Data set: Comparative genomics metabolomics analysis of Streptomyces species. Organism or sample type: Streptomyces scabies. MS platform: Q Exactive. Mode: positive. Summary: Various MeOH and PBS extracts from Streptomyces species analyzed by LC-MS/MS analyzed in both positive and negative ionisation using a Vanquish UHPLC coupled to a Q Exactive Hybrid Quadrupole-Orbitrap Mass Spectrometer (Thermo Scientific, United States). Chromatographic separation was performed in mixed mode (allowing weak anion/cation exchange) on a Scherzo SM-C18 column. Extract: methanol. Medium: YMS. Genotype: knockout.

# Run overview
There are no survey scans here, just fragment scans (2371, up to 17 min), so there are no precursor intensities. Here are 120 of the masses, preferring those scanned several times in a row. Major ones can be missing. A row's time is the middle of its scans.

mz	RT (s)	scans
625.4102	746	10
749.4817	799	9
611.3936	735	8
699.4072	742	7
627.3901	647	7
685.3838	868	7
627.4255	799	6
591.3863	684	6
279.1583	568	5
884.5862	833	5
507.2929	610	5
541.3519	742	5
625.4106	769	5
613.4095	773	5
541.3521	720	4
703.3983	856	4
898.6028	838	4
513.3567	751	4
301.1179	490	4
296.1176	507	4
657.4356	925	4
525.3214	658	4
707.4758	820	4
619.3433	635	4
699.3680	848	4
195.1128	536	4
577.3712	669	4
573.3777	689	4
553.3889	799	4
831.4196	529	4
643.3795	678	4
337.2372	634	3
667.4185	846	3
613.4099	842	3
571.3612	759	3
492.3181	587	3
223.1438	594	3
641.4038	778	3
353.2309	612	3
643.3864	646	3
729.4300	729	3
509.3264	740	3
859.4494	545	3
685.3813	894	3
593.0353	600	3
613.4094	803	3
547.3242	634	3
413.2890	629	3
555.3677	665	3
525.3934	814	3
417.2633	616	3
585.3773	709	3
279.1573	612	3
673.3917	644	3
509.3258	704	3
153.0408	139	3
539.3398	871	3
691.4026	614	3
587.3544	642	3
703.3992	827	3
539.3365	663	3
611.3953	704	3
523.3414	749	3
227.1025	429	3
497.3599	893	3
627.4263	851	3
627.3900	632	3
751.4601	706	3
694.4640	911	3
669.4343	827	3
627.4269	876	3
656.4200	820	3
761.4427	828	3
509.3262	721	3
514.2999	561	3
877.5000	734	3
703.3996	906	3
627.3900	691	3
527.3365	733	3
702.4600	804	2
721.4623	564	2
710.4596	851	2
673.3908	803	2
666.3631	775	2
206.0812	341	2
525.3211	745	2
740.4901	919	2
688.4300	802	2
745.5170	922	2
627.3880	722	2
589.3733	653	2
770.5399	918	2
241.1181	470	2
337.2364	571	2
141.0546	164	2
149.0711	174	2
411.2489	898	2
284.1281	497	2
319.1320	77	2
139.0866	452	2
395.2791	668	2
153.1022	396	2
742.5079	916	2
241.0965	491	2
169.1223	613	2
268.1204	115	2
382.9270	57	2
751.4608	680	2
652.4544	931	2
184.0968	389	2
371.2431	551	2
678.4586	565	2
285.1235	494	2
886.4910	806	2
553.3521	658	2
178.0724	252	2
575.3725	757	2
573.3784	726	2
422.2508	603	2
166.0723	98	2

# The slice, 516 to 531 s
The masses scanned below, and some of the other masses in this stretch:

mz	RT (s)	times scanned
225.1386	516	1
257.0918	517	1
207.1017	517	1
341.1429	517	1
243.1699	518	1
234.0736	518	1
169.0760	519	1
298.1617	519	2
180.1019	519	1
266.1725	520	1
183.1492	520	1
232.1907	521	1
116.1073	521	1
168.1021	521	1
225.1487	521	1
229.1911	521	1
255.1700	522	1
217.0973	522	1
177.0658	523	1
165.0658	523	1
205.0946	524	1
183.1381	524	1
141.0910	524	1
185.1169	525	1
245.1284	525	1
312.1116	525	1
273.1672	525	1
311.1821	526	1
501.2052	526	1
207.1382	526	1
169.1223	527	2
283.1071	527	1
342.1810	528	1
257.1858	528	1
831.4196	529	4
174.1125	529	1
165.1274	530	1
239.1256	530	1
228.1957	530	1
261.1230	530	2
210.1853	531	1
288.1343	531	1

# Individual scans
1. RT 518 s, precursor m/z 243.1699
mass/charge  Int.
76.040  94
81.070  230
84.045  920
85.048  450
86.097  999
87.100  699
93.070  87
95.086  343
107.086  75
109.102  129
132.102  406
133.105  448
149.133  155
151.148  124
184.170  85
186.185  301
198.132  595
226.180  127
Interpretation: By mass alone: 151.148 C11H19+, 132.102 C6H14NO2+, 109.102 C8H13+, 107.086 C8H11+, 95.086 C7H11+, 93.070 C7H9+, 86.097 C5H12N+, 84.045 C4H6NO+, 81.070 C6H9+. Possible markers: 86.097 (leucine or isoleucine immonium), 84.045 (glutamate or glutamine fragment). No confident formula. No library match.

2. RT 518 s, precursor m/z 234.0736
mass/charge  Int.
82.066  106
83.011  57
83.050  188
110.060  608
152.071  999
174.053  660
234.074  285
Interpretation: C10H13NNaO4+; most likely C10H13NO4 as [M+Na]+. No structure assigned. (p = 0.98).
Peak assignments: m/z 234.074 precursor; m/z 174.053 C8H9NNaO2+ (loss of C2H4O2); m/z 152.071 C8H10NO2+ (loss of C2H3NaO2); m/z 110.060 C6H8NO+; m/z 83.050 C5H7O+; m/z 83.011 C2H4NaO2+; m/z 82.066 C5H8N+

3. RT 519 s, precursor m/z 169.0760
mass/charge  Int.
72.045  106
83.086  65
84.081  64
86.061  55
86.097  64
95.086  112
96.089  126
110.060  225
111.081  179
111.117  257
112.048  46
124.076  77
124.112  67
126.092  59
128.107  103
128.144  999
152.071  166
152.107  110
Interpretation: By mass alone: 86.097 C5H12N+. No confident formula. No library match.

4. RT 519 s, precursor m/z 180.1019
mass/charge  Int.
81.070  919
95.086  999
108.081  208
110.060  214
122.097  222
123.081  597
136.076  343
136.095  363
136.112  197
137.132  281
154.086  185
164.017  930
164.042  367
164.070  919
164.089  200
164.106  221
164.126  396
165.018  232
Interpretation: C10H14NO2+; most likely C10H13NO2 as [M+H]+. No structure assigned. (p = 0.80).
Peak assignments: m/z 154.086 C8H12NO2+ (loss of C2H2); m/z 136.112 C9H14N+ (loss of CO2); m/z 136.076 C8H10NO+ (loss of C2H4O); m/z 123.081 C8H11O+ (loss of C2H3NO); m/z 122.097 C8H12N+ (loss of C2H2O2); m/z 110.060 C6H8NO+ (loss of C4H6O); m/z 108.081 C7H10N+ (loss of C3H4O2); m/z 95.086 C7H11+ (loss of C3H3NO2); m/z 81.070 C6H9+ (loss of C4H5NO2)
Possible structures for C10H13NO2 [M+H]+ (probability): XMC, CNC(=O)Oc1cc(C)cc(C)c1 (0.24); something else (0.76)

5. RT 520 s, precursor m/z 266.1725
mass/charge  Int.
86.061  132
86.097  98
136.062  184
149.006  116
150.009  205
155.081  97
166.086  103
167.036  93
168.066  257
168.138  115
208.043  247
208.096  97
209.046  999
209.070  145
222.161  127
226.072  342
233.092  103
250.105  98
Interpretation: By mass alone: 168.138 C10H18NO+, 136.062 C5H6N5+, 86.097 C5H12N+, 86.061 C4H8NO+. Possible markers: 136.062 (protonated adenine). No confident formula. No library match.

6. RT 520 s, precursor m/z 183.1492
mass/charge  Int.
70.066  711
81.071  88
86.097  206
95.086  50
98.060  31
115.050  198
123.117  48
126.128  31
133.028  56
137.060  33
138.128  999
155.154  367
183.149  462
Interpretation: C10H19N2O+; most likely C10H18N2O as [M+H]+. No structure assigned. (p = 0.71).
Peak assignments: m/z 183.149 precursor; m/z 155.154 C9H19N2+ (loss of CO); m/z 138.128 C9H16N+ (loss of CH3NO); m/z 123.117 C9H15+ (loss of CH4N2O); m/z 95.086 C7H11+ (loss of C3H8N2O); m/z 86.097 C5H12N+ (loss of C5H7NO); m/z 81.071 C6H9+; m/z 70.066 C4H8N+

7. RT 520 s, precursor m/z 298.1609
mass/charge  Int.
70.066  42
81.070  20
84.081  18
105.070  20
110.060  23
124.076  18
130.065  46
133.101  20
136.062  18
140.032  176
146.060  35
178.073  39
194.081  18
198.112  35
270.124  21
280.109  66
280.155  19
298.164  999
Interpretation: By mass alone: 136.062 C5H6N5+, 133.101 C10H13+, 130.065 C9H8N+, 105.070 C8H9+, 84.081 C5H10N+, 81.070 C6H9+. Possible markers: 130.065 (indole methylene). No confident formula. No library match.

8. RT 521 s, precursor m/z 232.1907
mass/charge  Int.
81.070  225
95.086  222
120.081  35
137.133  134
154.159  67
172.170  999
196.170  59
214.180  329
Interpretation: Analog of FA 12:1;O; mass difference +17.0265, +H3N. Ion formula C12H26NO3+. The link is tentative.
Peak assignments: m/z 214.180 C12H24NO2+ (loss of H2O); m/z 196.170 C12H22NO+ (loss of 2 H2O); m/z 172.170 C10H22NO+ (loss of C2H4O2); m/z 154.159 C10H20N+ (loss of C2H6O3); m/z 137.133 C10H17+; m/z 95.086 C7H11+; m/z 81.070 C6H9+

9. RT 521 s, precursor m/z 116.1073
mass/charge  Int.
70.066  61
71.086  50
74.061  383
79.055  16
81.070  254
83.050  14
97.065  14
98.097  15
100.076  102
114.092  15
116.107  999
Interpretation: Composition C6H14NO+; not identified further. (p = 1.00).
Peak assignments: m/z 116.107 precursor; m/z 100.076 C5H10NO+ (loss of CH4); m/z 81.070 C6H9+ (loss of H2O + NH3); m/z 74.061 C3H8NO+ (loss of C3H6); m/z 71.086 C5H11+ (loss of CH3NO); m/z 70.066 C4H8N+ (loss of C2H6O)

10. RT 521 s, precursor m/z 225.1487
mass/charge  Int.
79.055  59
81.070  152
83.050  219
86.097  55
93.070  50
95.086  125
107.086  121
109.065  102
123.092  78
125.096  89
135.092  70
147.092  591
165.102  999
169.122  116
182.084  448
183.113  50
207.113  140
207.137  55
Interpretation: By mass alone: 169.122 C10H17O2+, 165.102 C9H13N2O+, 125.096 C8H13O+, 109.065 C7H9O+, 107.086 C8H11+, 95.086 C7H11+, 86.097 C5H12N+, 83.050 C5H7O+, 81.070 C6H9+, 79.055 C6H7+. No confident formula. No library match.

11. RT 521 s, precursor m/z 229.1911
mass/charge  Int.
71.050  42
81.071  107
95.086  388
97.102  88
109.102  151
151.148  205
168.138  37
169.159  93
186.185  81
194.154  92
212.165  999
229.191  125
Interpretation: C12H25N2O2+; most likely C12H24N2O2 as [M+H]+. No structure assigned. (p = 0.85).
Peak assignments: m/z 229.191 precursor; m/z 212.165 C12H22NO2+ (loss of NH3); m/z 194.154 C12H20NO+ (loss of H2O + NH3); m/z 186.185 C11H24NO+ (loss of HNCO); m/z 169.159 C11H21O+ (loss of CH4N2O); m/z 151.148 C11H19+ (loss of CH6N2O2); m/z 109.102 C8H13+; m/z 97.102 C7H13+; m/z 95.086 C7H11+; m/z 81.071 C6H9+; m/z 71.050 C4H7O+

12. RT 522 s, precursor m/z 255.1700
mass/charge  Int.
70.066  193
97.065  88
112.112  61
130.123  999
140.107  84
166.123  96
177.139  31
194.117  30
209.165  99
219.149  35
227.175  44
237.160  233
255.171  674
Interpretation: C13H23N2O3+; most likely C13H22N2O3 as [M+H]+. No structure assigned. (p = 0.77).
Peak assignments: m/z 255.171 precursor; m/z 237.160 C13H21N2O2+ (loss of H2O); m/z 227.175 C12H23N2O2+ (loss of CO); m/z 209.165 C12H21N2O+ (loss of CH2O2); m/z 166.123 C10H16NO+ (loss of C3H7NO2); m/z 140.107 C8H14NO+; m/z 130.123 C7H16NO+; m/z 112.112 C7H14N+; m/z 97.065 C6H9O+; m/z 70.066 C4H8N+

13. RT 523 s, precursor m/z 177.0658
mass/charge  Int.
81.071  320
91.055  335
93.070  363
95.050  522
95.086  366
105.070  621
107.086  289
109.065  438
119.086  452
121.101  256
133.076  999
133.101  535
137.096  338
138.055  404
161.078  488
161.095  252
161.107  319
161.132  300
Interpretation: C9H9N2O2+; most likely C9H8N2O2 as [M+H]+. No structure assigned.

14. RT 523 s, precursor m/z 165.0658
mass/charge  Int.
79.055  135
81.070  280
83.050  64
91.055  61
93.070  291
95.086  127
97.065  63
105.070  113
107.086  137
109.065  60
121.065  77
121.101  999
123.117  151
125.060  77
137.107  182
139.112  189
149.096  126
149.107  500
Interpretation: Ion formula probably C8H9N2O2+. Much of the strong signal is not assigned to this ion.

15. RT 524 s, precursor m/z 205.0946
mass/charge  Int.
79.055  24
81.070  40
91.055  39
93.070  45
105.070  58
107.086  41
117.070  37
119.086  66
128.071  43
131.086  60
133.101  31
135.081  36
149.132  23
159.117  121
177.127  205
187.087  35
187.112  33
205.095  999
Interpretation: By mass alone: 135.081 C9H11O+, 128.071 C6H10NO2+, 107.086 C8H11+, 105.070 C8H9+, 93.070 C7H9+, 91.055 C7H7+, 81.070 C6H9+, 79.055 C6H7+. Possible markers: 91.055 (benzyl or tropylium). No confident formula. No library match.

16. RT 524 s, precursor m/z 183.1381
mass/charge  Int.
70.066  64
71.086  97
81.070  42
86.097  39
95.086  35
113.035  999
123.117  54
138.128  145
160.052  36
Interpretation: Ion formula probably C11H19O2+. Much of the strong signal is not assigned to this ion.

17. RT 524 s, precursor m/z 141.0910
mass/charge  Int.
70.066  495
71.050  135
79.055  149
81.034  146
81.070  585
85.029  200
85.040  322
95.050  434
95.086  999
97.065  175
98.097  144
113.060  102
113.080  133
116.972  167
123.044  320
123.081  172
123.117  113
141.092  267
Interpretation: Losses from the precursor: CH2O2 to 95.086, C2H6O to 95.050, C4H8 to 85.029, C2H4O2 to 81.070. By mass alone: 123.081 C8H11O+, 113.060 C6H9O2+, 97.065 C6H9O+, 95.086 C7H11+, 95.050 C6H7O+, 85.040 C3H5N2O+, 85.029 C4H5O2+, 81.070 C6H9+, 81.034 C5H5O+. No confident formula. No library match.

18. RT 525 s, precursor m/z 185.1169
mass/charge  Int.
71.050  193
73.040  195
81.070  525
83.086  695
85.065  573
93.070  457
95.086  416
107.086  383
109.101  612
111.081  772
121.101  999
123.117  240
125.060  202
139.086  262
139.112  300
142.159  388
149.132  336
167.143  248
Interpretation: Losses from the precursor: CH2O2 to 139.112, CH2O2 + H2O to 121.101. By mass alone: 139.112 C9H15O+, 139.086 C7H11N2O+, 125.060 C7H9O2+, 123.117 C9H15+, 121.101 C9H13+, 111.081 C7H11O+, 109.101 C8H13+, 107.086 C8H11+, 95.086 C7H11+, 93.070 C7H9+, 85.065 C5H9O+, 83.086 C6H11+, 81.070 C6H9+, 71.050 C4H7O+. No confident formula. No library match.

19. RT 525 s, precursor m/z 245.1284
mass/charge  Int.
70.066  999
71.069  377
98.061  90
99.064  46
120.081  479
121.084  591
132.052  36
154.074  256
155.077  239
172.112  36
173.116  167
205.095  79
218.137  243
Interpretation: Likely cyclo(L-Phe-D-Pro), O=C1NC(Cc2ccccc2)C(=O)N2CCCC12 or a close isomer (C14H16N2O2, [M+H]+). (p = 0.88).
Peak assignments: m/z 154.074 C7H10N2O2+•; m/z 120.081 C8H10N+; m/z 98.061 C5H8NO+; m/z 70.066 C4H8N+

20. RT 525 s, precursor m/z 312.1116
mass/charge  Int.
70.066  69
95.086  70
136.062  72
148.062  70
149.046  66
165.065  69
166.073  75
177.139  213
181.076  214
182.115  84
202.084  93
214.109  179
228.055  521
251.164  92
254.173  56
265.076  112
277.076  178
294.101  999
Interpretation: Ion formula probably C12H18N5O3S+. This scan alone may not settle the call. (p = 0.67).
Peak assignments: m/z 277.076 C12H13N4O2S+ (loss of H2O + NH3); m/z 265.076 C11H13N4O2S+ (loss of CH5NO); m/z 228.055 C7H10N5O2S+ (loss of C5H8O); m/z 214.109 C11H12N5+; m/z 181.076 C4H13N4O2S+; m/z 177.139 C11H17N2+; m/z 166.073 C6H8N5O+; m/z 149.046 C6H5N4O+; m/z 148.062 C6H6N5+; m/z 136.062 C5H6N5+; m/z 95.086 C7H11+; m/z 70.066 C4H8N+

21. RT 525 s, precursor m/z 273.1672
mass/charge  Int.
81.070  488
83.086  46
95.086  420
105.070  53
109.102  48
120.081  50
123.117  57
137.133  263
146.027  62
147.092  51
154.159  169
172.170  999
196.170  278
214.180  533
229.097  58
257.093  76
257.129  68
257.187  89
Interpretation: Ion formula probably C12H26NaO5+. This ion alone may not settle the call. Much of the strong signal is not assigned to this ion.

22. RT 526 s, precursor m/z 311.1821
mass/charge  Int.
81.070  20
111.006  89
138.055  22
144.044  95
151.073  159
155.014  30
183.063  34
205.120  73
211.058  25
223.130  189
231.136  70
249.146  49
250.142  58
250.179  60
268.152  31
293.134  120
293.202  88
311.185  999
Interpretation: By mass alone: 81.070 C6H9+. No confident formula. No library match.

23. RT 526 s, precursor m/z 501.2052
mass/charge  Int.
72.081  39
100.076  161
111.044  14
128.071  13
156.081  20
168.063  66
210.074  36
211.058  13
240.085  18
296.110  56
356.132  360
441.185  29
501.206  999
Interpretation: C20H34N2NaO11+; most likely C20H34N2O11 as [M+Na]+. No structure assigned. (p = 0.75).
Peak assignments: m/z 501.206 precursor; m/z 441.185 C18H30N2NaO9+ (loss of C2H4O2); m/z 356.132 C14H23NNaO8+; m/z 296.110 C12H19NNaO6+; m/z 240.085 C9H15NNaO5+; m/z 210.074 C8H13NNaO4+; m/z 168.063 C6H11NNaO3+; m/z 156.081 C11H10N+; m/z 100.076 C5H10NO+; m/z 72.081 C4H10N+

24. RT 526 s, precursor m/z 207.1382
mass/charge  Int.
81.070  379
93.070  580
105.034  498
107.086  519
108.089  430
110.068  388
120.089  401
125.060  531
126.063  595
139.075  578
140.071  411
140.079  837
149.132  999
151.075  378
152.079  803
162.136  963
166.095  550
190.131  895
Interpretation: Losses from the precursor: C4H8 to 151.075, C5H8 to 139.075. By mass alone: 149.132 C11H17+, 125.060 C7H9O2+, 107.086 C8H11+, 93.070 C7H9+, 81.070 C6H9+. No confident formula. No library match.

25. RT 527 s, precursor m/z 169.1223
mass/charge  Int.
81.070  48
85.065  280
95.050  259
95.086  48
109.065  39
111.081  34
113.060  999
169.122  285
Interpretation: Composition C10H17O2+; not identified further. (p = 1.00).
Peak assignments: m/z 169.122 precursor; m/z 113.060 C6H9O2+ (loss of C4H8); m/z 95.086 C7H11+ (loss of C3H6O2); m/z 95.050 C6H7O+ (loss of C4H10O); m/z 85.065 C5H9O+ (loss of C5H8O); m/z 81.070 C6H9+ (loss of C4H8O2)

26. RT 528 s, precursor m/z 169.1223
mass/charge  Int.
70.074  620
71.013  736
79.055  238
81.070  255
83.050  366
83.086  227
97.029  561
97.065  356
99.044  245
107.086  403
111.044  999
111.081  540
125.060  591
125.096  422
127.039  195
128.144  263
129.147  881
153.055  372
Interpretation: By mass alone: 125.096 C8H13O+, 125.060 C7H9O2+, 111.081 C7H11O+, 111.044 C6H7O2+, 107.086 C8H11+, 99.044 C5H7O2+, 97.065 C6H9O+, 97.029 C5H5O2+, 83.086 C6H11+, 83.050 C5H7O+, 81.070 C6H9+, 79.055 C6H7+. No confident formula. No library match.

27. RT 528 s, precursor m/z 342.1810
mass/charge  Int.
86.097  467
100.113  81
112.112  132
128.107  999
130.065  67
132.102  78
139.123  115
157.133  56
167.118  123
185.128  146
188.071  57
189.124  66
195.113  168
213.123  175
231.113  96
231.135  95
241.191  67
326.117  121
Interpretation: Formula candidates: C19H24N3O3+ 0.65. If right, neutral C19H23N3O3, [M+H]+. Assuming C19H24N3O3+: fragments: 231.113 C13H15N2O2+, 213.123 C10H17N2O3+, 195.113 C10H15N2O2+, 189.124 C8H17N2O3+, 188.071 C11H10NO2+, 185.128 C9H17N2O2+, 167.118 C9H15N2O+, 157.133 C8H17N2O+, 139.123 C8H15N2+, 132.102 C6H14NO2+, 130.065 C9H8N+, 128.107 C7H14NO+, 112.112 C7H14N+, 100.113 C6H14N+, 86.097 C5H12N+. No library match.

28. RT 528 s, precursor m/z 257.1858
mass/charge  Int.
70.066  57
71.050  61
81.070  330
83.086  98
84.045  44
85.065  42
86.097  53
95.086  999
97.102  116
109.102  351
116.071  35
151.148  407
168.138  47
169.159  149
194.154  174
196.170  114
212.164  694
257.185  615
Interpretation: C13H25N2O3+; most likely C13H24N2O3 as [M+H]+. No structure assigned. (p = 0.96).
Peak assignments: m/z 257.185 precursor; m/z 212.164 C12H22NO2+ (loss of CH3NO); m/z 196.170 C12H22NO+ (loss of CH3NO2); m/z 194.154 C12H20NO+ (loss of CH5NO2); m/z 169.159 C11H21O+ (loss of C2H4N2O2); m/z 168.138 C10H18NO+ (loss of C3H7NO2); m/z 151.148 C11H19+; m/z 109.102 C8H13+; m/z 97.102 C7H13+; m/z 95.086 C7H11+; m/z 86.097 C5H12N+; m/z 85.065 C5H9O+; m/z 84.045 C4H6NO+; m/z 83.086 C6H11+; m/z 81.070 C6H9+; m/z 71.050 C4H7O+; m/z 70.066 C4H8N+

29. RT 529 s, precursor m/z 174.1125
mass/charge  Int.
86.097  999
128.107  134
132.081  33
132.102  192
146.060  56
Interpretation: Tentatively N-acetyl-l-leucine, CC(=O)NC(CC(C)C)C(=O)O or a related isomer (C8H15NO3, [M+H]+). (p = 0.62).
Peak assignments: m/z 132.102 C6H14NO2+ (loss of C2H2O); m/z 128.107 C7H14NO+ (loss of CH2O2); m/z 86.097 C5H12N+ (loss of C3H4O3)

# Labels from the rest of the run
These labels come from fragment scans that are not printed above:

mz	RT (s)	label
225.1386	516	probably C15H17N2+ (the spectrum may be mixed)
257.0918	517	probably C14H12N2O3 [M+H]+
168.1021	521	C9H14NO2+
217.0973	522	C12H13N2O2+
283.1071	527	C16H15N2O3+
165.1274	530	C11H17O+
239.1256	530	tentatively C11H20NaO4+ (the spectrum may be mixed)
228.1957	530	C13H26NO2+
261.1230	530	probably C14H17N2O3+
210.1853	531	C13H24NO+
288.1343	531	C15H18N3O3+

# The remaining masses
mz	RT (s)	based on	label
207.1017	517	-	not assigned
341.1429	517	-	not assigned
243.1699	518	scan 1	not assigned
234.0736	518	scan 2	probably C10H13NO4 [M+Na]+
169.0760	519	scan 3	not assigned
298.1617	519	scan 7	not assigned
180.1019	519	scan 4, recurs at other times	probably C10H13NO2 [M+H]+ (perhaps background, or a peak's tail)
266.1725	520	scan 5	not assigned
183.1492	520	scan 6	probably C10H18N2O [M+H]+
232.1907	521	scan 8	C12H26NO3+
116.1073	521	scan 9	C6H14NO+
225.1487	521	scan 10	not assigned
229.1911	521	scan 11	probably C12H24N2O2 [M+H]+
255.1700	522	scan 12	probably C13H22N2O3 [M+H]+
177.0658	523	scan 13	probably C9H8N2O2 [M+H]+
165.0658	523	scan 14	tentatively C8H9N2O2+ (the spectrum may be mixed)
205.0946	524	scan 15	not assigned
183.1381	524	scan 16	tentatively C11H19O2+ (the spectrum may be mixed)
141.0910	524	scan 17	not assigned
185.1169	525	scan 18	not assigned
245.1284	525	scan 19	likely cyclo(L-Phe-D-Pro) or an isomer, C14H16N2O2 [M+H]+
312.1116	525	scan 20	tentatively C12H18N5O3S+
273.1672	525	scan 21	tentatively C12H26NaO5+ (the spectrum may be mixed)
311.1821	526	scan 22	not assigned
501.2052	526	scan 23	probably C20H34N2O11 [M+Na]+
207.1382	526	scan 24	not assigned
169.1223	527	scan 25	C10H17O2+
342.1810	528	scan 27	not assigned
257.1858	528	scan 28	probably C13H24N2O3 [M+H]+
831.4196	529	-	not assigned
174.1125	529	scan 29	tentatively N-acetyl-l-leucine or an isomer, C8H15NO3 [M+H]+